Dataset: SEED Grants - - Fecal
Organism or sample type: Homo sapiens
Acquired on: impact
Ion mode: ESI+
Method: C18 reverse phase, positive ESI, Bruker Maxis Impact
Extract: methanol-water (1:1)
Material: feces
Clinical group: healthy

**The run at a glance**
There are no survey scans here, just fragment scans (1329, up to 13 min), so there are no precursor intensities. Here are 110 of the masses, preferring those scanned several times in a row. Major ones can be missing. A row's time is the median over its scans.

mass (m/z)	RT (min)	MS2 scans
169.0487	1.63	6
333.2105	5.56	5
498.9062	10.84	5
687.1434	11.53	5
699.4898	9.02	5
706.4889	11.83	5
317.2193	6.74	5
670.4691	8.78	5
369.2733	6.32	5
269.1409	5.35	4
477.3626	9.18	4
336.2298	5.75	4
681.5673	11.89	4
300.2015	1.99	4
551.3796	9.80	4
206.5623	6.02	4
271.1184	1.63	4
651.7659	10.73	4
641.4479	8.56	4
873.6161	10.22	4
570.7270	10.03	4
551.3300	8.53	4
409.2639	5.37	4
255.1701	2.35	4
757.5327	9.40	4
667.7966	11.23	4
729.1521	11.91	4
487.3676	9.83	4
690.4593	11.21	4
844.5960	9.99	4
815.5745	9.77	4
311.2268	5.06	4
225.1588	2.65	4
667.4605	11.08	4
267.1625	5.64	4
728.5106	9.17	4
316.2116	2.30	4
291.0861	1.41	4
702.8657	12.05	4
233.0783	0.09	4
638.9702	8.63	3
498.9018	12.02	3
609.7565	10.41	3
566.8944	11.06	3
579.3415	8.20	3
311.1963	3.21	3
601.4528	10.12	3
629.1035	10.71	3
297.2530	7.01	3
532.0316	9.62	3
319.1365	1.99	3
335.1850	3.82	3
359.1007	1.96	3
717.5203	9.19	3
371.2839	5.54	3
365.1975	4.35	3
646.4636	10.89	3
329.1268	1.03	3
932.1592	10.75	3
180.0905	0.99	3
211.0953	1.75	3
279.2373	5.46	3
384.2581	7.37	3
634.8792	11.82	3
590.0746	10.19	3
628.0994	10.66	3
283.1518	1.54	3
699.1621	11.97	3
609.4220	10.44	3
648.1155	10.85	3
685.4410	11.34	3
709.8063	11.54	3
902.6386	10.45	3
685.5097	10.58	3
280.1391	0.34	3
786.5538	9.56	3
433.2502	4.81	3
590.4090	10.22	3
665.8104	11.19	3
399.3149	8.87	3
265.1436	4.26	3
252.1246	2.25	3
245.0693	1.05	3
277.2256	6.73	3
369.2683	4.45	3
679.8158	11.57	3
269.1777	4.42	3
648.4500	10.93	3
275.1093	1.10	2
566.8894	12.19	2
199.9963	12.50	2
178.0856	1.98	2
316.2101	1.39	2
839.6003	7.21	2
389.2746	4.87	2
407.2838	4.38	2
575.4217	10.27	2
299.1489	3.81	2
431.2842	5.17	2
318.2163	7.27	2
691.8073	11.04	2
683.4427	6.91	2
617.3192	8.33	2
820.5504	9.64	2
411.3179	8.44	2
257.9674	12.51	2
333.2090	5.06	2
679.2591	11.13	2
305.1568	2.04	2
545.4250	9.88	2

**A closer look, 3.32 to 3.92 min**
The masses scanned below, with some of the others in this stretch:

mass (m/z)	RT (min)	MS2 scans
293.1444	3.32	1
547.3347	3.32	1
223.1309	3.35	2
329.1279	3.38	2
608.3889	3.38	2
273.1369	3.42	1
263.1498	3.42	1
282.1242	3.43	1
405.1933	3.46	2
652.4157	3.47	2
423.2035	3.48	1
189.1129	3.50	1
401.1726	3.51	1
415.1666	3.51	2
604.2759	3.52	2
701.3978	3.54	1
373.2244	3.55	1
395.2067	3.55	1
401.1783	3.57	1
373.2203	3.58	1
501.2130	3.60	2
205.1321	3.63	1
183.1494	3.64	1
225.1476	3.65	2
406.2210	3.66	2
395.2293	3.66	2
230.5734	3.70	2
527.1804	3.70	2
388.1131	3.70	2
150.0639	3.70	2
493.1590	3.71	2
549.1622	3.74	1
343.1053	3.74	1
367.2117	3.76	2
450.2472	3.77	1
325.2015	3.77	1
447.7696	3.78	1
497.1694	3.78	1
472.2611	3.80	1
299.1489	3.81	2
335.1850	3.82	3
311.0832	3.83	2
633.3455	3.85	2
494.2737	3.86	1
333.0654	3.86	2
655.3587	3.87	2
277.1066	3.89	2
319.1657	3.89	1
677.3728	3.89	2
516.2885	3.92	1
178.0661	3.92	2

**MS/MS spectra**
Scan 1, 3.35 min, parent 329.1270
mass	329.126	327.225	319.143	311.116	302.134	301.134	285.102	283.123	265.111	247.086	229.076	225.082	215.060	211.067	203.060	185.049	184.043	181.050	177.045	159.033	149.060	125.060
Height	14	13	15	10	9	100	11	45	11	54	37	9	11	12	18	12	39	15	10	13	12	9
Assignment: Likely metal adduct ion. This scan alone may not settle the call. Estimated probability 0.72.

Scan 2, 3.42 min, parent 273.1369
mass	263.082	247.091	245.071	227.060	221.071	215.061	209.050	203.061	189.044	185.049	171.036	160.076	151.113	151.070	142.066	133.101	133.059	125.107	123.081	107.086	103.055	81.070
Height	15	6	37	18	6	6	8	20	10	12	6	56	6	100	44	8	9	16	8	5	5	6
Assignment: Likely calcium adduct ion: CaC12H25O4+. Estimated probability 0.55.

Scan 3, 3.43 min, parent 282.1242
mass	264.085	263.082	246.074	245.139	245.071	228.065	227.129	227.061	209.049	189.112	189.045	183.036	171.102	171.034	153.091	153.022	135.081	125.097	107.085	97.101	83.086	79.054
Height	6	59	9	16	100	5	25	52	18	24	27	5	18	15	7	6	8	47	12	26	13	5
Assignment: By mass alone: 97.101 C7H13+, 83.086 C6H11+. No confident formula. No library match.

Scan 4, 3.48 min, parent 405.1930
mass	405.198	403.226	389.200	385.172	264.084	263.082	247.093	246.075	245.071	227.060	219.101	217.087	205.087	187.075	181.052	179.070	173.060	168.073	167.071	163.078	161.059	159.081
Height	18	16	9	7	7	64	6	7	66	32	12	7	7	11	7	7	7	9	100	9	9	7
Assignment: Ion formula probably C22H29O7+. This ion alone may not settle the call. Some main peaks are unassigned, so the spectrum may be mixed.

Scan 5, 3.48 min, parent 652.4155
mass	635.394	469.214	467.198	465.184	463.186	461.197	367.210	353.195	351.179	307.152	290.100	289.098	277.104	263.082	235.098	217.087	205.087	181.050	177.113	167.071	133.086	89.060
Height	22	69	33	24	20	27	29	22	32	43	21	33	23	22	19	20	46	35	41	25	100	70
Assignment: Ion formula probably C28H62NO15+. Estimated probability 0.76.
Peak formulas, by exact mass: 635.394 C28H59O15+ (NH3 lost); 467.198 C16H35O15+ (C12H27N lost); 235.098 C13H15O4+; 217.087 C13H13O3+; 205.087 C12H13O3+; 181.050 C9H9O4+; 177.113 C8H17O4+; 167.071 C9H11O3+; 133.086 C6H13O3+; 89.060 C4H9O2+

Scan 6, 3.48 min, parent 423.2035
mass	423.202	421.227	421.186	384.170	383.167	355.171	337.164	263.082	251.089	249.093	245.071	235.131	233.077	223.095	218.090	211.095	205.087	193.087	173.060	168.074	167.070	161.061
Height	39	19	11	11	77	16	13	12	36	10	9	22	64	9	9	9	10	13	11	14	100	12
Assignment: [M+H]+ of C22H30O8; best candidate, uncertain: 5,5'-Dimethoxysecoisolariciresinol, COc1cc(CC(CO)C(CO)Cc2cc(OC)c(O)c(OC)c2)cc(OC)c1O. This scan alone may not settle the call. Estimated probability 0.53.
Peak formulas, by exact mass: 423.202 C22H31O8+ (precursor); 383.167 C19H27O8+ (C3H4 lost); 337.164 C18H25O6+ (C4H6O2 lost); 235.131 C14H19O3+ (C8H12O5 lost); 223.095 C12H15O4+; 211.095 C11H15O4+; 205.087 C12H13O3+; 193.087 C11H13O3+; 173.060 C11H9O2+; 167.070 C9H11O3+; 161.061 C10H9O2+
Candidates for C22H30O8 [M+H]+, with the chance of each: 5,5'-Dimethoxysecoisolariciresinol, COc1cc(CC(CO)C(CO)Cc2cc(OC)c(O)c(OC)c2)cc(OC)c1O 0.53; COc1cc(CC(O)C(O)CC(O)CCc2cc(OC)c(O)c(OC)c2)ccc1O 0.03; not listed 0.44

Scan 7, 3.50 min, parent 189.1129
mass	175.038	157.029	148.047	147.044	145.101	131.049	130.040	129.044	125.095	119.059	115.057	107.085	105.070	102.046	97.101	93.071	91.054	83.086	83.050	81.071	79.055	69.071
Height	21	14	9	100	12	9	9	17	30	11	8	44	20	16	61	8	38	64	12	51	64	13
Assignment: Ion formula C9H17O4+; adduct and structure open. Estimated probability 1.00. Likely class: Fatty Acyls.
Peak formulas, by exact mass: 125.095 C8H13O+ (CH2O2 + H2O lost); 107.085 C8H11+; 105.070 C8H9+; 97.101 C7H13+ (C2H4O4 lost); 93.071 C7H9+; 91.054 C7H7+; 83.086 C6H11+ (C3H6O4 lost); 83.050 C5H7O+ (C4H10O3 lost); 81.071 C6H9+ (C3H8O4 lost); 79.055 C6H7+; 69.071 C5H9+ (C4H8O4 lost)

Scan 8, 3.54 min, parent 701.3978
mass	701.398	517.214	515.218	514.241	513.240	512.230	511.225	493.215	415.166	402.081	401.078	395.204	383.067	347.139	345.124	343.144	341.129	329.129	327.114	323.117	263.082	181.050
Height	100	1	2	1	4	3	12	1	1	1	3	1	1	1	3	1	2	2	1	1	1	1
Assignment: [M+Na]+ of C30H62O16, probably HO-PEG15-OH, OCCOCCOCCOCCOCCOCCOCCOCCOCCOCCOCCOCCOCCOCCOCCO. This ion alone may not settle the call. Estimated probability 0.83.
Peak formulas, by exact mass: 701.398 C30H62NaO16+ (precursor); 517.214 C18H38NaO15+ (C12H24O lost); 511.225 C18H39O16+ (C12H23Na lost); 493.215 C18H37O15+; 181.050 C9H9O4+

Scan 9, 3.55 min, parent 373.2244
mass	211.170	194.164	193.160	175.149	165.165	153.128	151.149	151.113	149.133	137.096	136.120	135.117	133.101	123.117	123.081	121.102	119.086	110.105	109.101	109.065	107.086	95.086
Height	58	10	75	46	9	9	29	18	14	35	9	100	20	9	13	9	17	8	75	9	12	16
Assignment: C19H33O7+; most likely C19H32O7 as [M+H]+. No structure assigned. Estimated probability 0.98. Likely class: Fatty Acyls.
Peak formulas, by exact mass: 211.170 C13H23O2+ (C6H10O5 lost); 193.160 C13H21O+ (C6H12O6 lost); 175.149 C13H19+ (C6H14O7 lost); 165.165 C12H21+; 153.128 C10H17O+; 151.149 C11H19+; 151.113 C10H15O+; 149.133 C11H17+; 137.096 C9H13O+; 135.117 C10H15+; 133.101 C10H13+; 123.117 C9H15+; 123.081 C8H11O+; 121.102 C9H13+; 119.086 C9H11+; 109.101 C8H13+; 109.065 C7H9O+; 107.086 C8H11+; 95.086 C7H11+
Candidates for C19H32O7 [M+H]+, with the chance of each: CC1=CC(=O)CC(C)(C)C1CCC(C)OC1OC(CO)C(O)C(O)C1O 0.12; not listed 0.88

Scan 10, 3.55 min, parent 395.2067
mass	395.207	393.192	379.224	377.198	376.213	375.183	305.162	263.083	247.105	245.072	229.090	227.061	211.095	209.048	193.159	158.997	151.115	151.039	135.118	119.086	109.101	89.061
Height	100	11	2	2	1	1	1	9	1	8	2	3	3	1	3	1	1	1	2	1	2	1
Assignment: Elutes with scan 9, and together they fit one molecule, C19H32O7, as [M+H]+ there and [M+Na]+ here. That would make the ion C19H32NaO7+.

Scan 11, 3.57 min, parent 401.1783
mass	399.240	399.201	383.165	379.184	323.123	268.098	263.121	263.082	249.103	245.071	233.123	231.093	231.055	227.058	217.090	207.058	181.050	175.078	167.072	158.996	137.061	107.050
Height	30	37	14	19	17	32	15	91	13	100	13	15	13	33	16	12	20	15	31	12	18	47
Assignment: Neutral losses: H2O to 383.165. No confident formula. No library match.

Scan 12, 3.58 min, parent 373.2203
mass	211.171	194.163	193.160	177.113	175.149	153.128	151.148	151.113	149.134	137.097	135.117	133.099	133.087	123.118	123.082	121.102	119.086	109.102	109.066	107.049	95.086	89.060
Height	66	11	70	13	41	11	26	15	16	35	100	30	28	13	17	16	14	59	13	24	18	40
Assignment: C19H33O7+; most likely C19H32O7 as [M+H]+. No structure assigned. Estimated probability 0.90. Likely class: Fatty Acyls. This scan alone may not settle the call.
Peak formulas, by exact mass: 211.171 C13H23O2+ (C6H10O5 lost); 193.160 C13H21O+ (C6H12O6 lost); 177.113 C8H17O4+ (C11H16O3 lost); 175.149 C13H19+ (C6H14O7 lost); 153.128 C10H17O+; 151.148 C11H19+; 151.113 C10H15O+; 149.134 C11H17+; 137.097 C9H13O+; 135.117 C10H15+; 133.087 C6H13O3+; 123.118 C9H15+; 123.082 C8H11O+; 121.102 C9H13+; 119.086 C9H11+; 109.102 C8H13+; 109.066 C7H9O+; 107.049 C7H7O+; 95.086 C7H11+; 89.060 C4H9O2+
Candidates for C19H32O7 [M+H]+, with the chance of each: CC1=CC(=O)CC(C)(C)C1CCC(C)OC1OC(CO)C(O)C(O)C1O 0.11; not listed 0.89

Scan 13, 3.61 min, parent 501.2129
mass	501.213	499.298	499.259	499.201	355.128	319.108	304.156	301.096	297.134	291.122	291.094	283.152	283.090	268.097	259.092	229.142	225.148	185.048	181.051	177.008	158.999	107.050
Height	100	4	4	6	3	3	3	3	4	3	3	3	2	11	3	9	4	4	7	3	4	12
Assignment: C25H34NaO9+; most likely C25H34O9 as [M+Na]+. No structure assigned. This scan alone may not settle the call. Estimated probability 0.72.
Peak formulas, by exact mass: 501.213 C25H34NaO9+ (precursor); 259.092 C13H16NaO4+; 181.051 C9H9O4+; 107.050 C7H7O+
Candidates for C25H34O9 [M+Na]+, with the chance of each: OCC1OC(OC(CCc2ccc(O)cc2)CC(O)CCc2ccc(O)cc2)C(O)C(O)C1O 0.37; not listed 0.63

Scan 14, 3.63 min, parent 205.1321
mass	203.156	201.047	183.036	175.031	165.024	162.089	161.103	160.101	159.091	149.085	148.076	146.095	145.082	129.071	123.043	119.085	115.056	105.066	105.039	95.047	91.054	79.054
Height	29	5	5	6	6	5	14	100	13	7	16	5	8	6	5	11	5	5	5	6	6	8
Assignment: Ion formula probably C10H18N2NaO+. This ion alone may not settle the call. Some main peaks are unassigned, so the spectrum may be mixed.

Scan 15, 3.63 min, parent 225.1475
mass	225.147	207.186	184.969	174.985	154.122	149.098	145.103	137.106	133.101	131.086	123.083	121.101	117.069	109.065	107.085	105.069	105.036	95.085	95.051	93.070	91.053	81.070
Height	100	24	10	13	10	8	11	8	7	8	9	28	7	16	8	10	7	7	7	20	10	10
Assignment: Ion formula probably C13H21O3+. Estimated probability 0.54.
Peak formulas, by exact mass: 225.147 C13H21O3+ (precursor); 145.103 C11H13+; 133.101 C10H13+ (C3H8O3 lost); 131.086 C10H11+; 121.101 C9H13+ (C4H8O3 lost); 117.069 C9H9+; 109.065 C7H9O+ (C6H12O2 lost); 107.085 C8H11+ (C5H10O3 lost); 105.069 C8H9+ (C5H12O3 lost); 95.085 C7H11+ (C6H10O3 lost); 95.051 C6H7O+ (C7H14O2 lost); 93.070 C7H9+ (C6H12O3 lost); 91.053 C7H7+ (C6H14O3 lost); 81.070 C6H9+ (C7H12O3 lost)

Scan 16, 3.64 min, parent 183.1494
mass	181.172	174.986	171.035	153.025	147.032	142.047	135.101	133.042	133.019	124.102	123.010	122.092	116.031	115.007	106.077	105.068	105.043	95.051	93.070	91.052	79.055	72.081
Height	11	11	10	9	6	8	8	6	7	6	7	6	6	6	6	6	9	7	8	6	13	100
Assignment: Ion formula probably C10H19N2O+. Estimated probability 0.52.
Peak formulas, by exact mass: 105.068 C8H9+; 95.051 C6H7O+ (C4H12N2 lost); 93.070 C7H9+ (C3H10N2O lost); 79.055 C6H7+ (C4H12N2O lost); 72.081 C4H10N+ (C6H9NO lost)

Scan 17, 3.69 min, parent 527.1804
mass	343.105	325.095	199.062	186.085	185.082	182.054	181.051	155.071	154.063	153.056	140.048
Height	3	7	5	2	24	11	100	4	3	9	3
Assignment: Tentatively COc1cc(C(=O)OCC2OC(Oc3cc(OC)c(OC)c(OC)c3)C(O)C(O)C2O)cc(OC)c1O or a related isomer (C24H30O13, [M+H]+). Estimated probability 0.53. Likely class: Tannins.
Peak formulas, by exact mass: 325.095 C15H17O8+; 199.062 C9H11O5+; 185.082 C9H13O4+; 181.051 C9H9O4+; 153.056 C8H9O3+
Candidates for C24H30O13 [M+H]+, with the chance of each: COc1cc(C(=O)OCC2OC(Oc3cc(OC)c(OC)c(OC)c3)C(O)C(O)C2O)cc(OC)c1O 0.12; COc1cc(OC)c(OC2OC(COC(=O)c3cc(OC)c(O)c(OC)c3)C(O)C(O)C2O)c(OC)c1 (in silico) 0.04; not listed 0.84

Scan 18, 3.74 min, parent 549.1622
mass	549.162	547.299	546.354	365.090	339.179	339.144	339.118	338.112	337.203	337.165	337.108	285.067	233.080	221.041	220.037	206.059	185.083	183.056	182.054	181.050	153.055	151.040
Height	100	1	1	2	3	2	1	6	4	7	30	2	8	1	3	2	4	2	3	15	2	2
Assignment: Appears at about the same time as scan 17, and together they fit one molecule, C24H30O13, as [M+H]+ there and [M+Na]+ here. Tentatively COc1cc(C(=O)OCC2OC(Oc3cc(OC)c(OC)c(OC)c3)C(O)C(O)C2O)cc(OC)c1O or a related isomer (C24H30O13, [M+Na]+). Estimated probability 0.51. Likely class: Tannins. This ion alone may not settle the call.
Peak formulas, by exact mass: 549.162 C24H30NaO13+ (precursor); 365.090 C17H17O9+ (C7H13NaO4 lost); 185.083 C9H13O4+; 181.050 C9H9O4+; 153.055 C8H9O3+; 151.040 C8H7O3+

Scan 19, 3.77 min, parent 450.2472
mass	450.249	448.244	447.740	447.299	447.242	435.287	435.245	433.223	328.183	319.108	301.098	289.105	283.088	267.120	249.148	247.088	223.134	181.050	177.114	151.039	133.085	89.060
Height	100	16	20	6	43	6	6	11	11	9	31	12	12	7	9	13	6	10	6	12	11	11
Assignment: Neutral losses: NH3 to 433.223. By mass alone: 89.060 C4H9O2+. Commonly read as 89.060 (polyethylene glycol unit), though other structures fit. No confident formula. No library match.

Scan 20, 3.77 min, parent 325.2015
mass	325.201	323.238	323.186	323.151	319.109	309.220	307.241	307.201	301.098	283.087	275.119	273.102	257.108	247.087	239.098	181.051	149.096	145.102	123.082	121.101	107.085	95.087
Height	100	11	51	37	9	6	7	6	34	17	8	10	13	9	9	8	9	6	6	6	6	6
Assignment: Likely metal adduct ion. Estimated probability 0.58.

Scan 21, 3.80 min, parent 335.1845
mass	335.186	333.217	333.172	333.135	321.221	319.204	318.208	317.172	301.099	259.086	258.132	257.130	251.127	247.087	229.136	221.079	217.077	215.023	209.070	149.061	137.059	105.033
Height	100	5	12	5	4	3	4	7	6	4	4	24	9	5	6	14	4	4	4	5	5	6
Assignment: Ion formula probably C17H28NaO5+. This spectrum alone may not be enough to confirm it.

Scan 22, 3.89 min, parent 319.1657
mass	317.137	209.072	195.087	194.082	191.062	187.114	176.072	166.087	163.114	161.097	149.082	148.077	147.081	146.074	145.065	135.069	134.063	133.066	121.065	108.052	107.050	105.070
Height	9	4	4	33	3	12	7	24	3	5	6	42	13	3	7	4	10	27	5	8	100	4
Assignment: Ion formula probably C17H23N2O4+. Estimated probability 0.54.
Peak formulas, by exact mass: 194.082 C10H12NO3+ (C7H11NO lost); 187.114 C13H15O+ (C4H8N2O3 lost); 176.072 C10H10NO2+ (C7H13NO2 lost); 166.087 C9H12NO2+ (C8H11NO2 lost); 161.097 C11H13O+ (C6H10N2O3 lost); 148.077 C9H10NO+ (C8H13NO3 lost); 147.081 C10H11O+ (C7H12N2O3 lost); 145.065 C10H9O+ (C7H14N2O3 lost); 133.066 C9H9O+ (C8H14N2O3 lost); 121.065 C8H9O+ (C9H14N2O3 lost); 107.050 C7H7O+
Candidates for C17H22N2O4 [M+H]+, with the chance of each: Phomamide, CC(C)=CCOc1ccc(CC2NC(=O)C(CO)NC2=O)cc1 0.12; not listed 0.88

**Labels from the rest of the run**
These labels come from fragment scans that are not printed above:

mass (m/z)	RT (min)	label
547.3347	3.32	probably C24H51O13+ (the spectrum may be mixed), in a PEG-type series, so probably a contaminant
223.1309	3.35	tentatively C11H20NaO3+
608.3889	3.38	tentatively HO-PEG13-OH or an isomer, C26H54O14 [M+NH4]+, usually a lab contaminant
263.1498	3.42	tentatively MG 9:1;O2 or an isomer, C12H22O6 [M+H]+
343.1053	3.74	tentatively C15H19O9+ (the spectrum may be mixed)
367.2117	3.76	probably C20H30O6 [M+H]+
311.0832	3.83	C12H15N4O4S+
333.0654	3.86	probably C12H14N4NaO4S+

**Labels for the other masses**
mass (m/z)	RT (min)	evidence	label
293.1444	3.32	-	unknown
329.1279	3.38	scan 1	probably a metal adduct ion
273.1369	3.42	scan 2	probably a calcium adduct ion
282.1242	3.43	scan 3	unknown
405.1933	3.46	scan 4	tentatively C22H29O7+ (the spectrum may be mixed)
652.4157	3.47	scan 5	tentatively C28H62NO15+
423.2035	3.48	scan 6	tentatively 5,5'-Dimethoxysecoisolariciresinol, C22H30O8 [M+H]+
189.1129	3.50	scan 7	C9H17O4+
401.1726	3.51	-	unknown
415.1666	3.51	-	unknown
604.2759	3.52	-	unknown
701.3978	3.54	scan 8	likely HO-PEG15-OH, C30H62O16 [M+Na]+, usually a lab contaminant
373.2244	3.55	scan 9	probably C19H32O7 [M+H]+
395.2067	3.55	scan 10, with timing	probably [M+Na]+ of the molecule that gives 373.2244 (C19H32O7)
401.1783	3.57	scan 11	unknown
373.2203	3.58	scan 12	probably C19H32O7 [M+H]+
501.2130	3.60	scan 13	probably C25H34O9 [M+Na]+
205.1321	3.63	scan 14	tentatively C10H18N2NaO+ (the spectrum may be mixed)
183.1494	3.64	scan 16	tentatively C10H19N2O+
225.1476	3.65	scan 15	tentatively C13H21O3+
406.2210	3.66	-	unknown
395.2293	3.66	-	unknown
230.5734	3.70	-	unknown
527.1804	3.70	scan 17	tentatively COc1cc(C(=O)OCC2OC(Oc3cc(OC)c(OC)c(OC)c3)C(O)C(O)C2O)cc(OC)c1O or an isomer, C24H30O13 [M+H]+
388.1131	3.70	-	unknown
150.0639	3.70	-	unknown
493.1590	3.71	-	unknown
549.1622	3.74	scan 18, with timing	probably [M+Na]+ of the molecule that gives 527.1804 (C24H30O13)
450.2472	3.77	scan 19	unknown
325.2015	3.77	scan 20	probably a metal adduct ion
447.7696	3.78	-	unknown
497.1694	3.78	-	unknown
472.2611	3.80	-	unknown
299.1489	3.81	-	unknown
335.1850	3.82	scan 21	tentatively C17H28NaO5+
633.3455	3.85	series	probably an ethoxylated polymer, one of a series 44.026 Da apart in neutral mass
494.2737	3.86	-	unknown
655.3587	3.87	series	probably an ethoxylated polymer, one of a series 44.026 Da apart in neutral mass
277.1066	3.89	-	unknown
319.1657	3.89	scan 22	tentatively C17H23N2O4+
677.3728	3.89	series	probably an ethoxylated polymer, one of a series 44.026 Da apart in neutral mass
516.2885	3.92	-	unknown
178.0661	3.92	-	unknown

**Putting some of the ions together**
- At 3.55 min, 2 masses probably come from one molecule, C19H32O7: 373.2244 [M+H]+ and 395.2067 [M+Na]+.
- At 3.70 min, 2 masses probably come from one molecule, tentatively COc1cc(C(=O)OCC2OC(Oc3cc(OC)c(OC)c(OC)c3)C(O)C(O)C2O)cc(OC)c1O or an isomer (C24H30O13): 527.1804 [M+H]+ and 549.1622 [M+Na]+.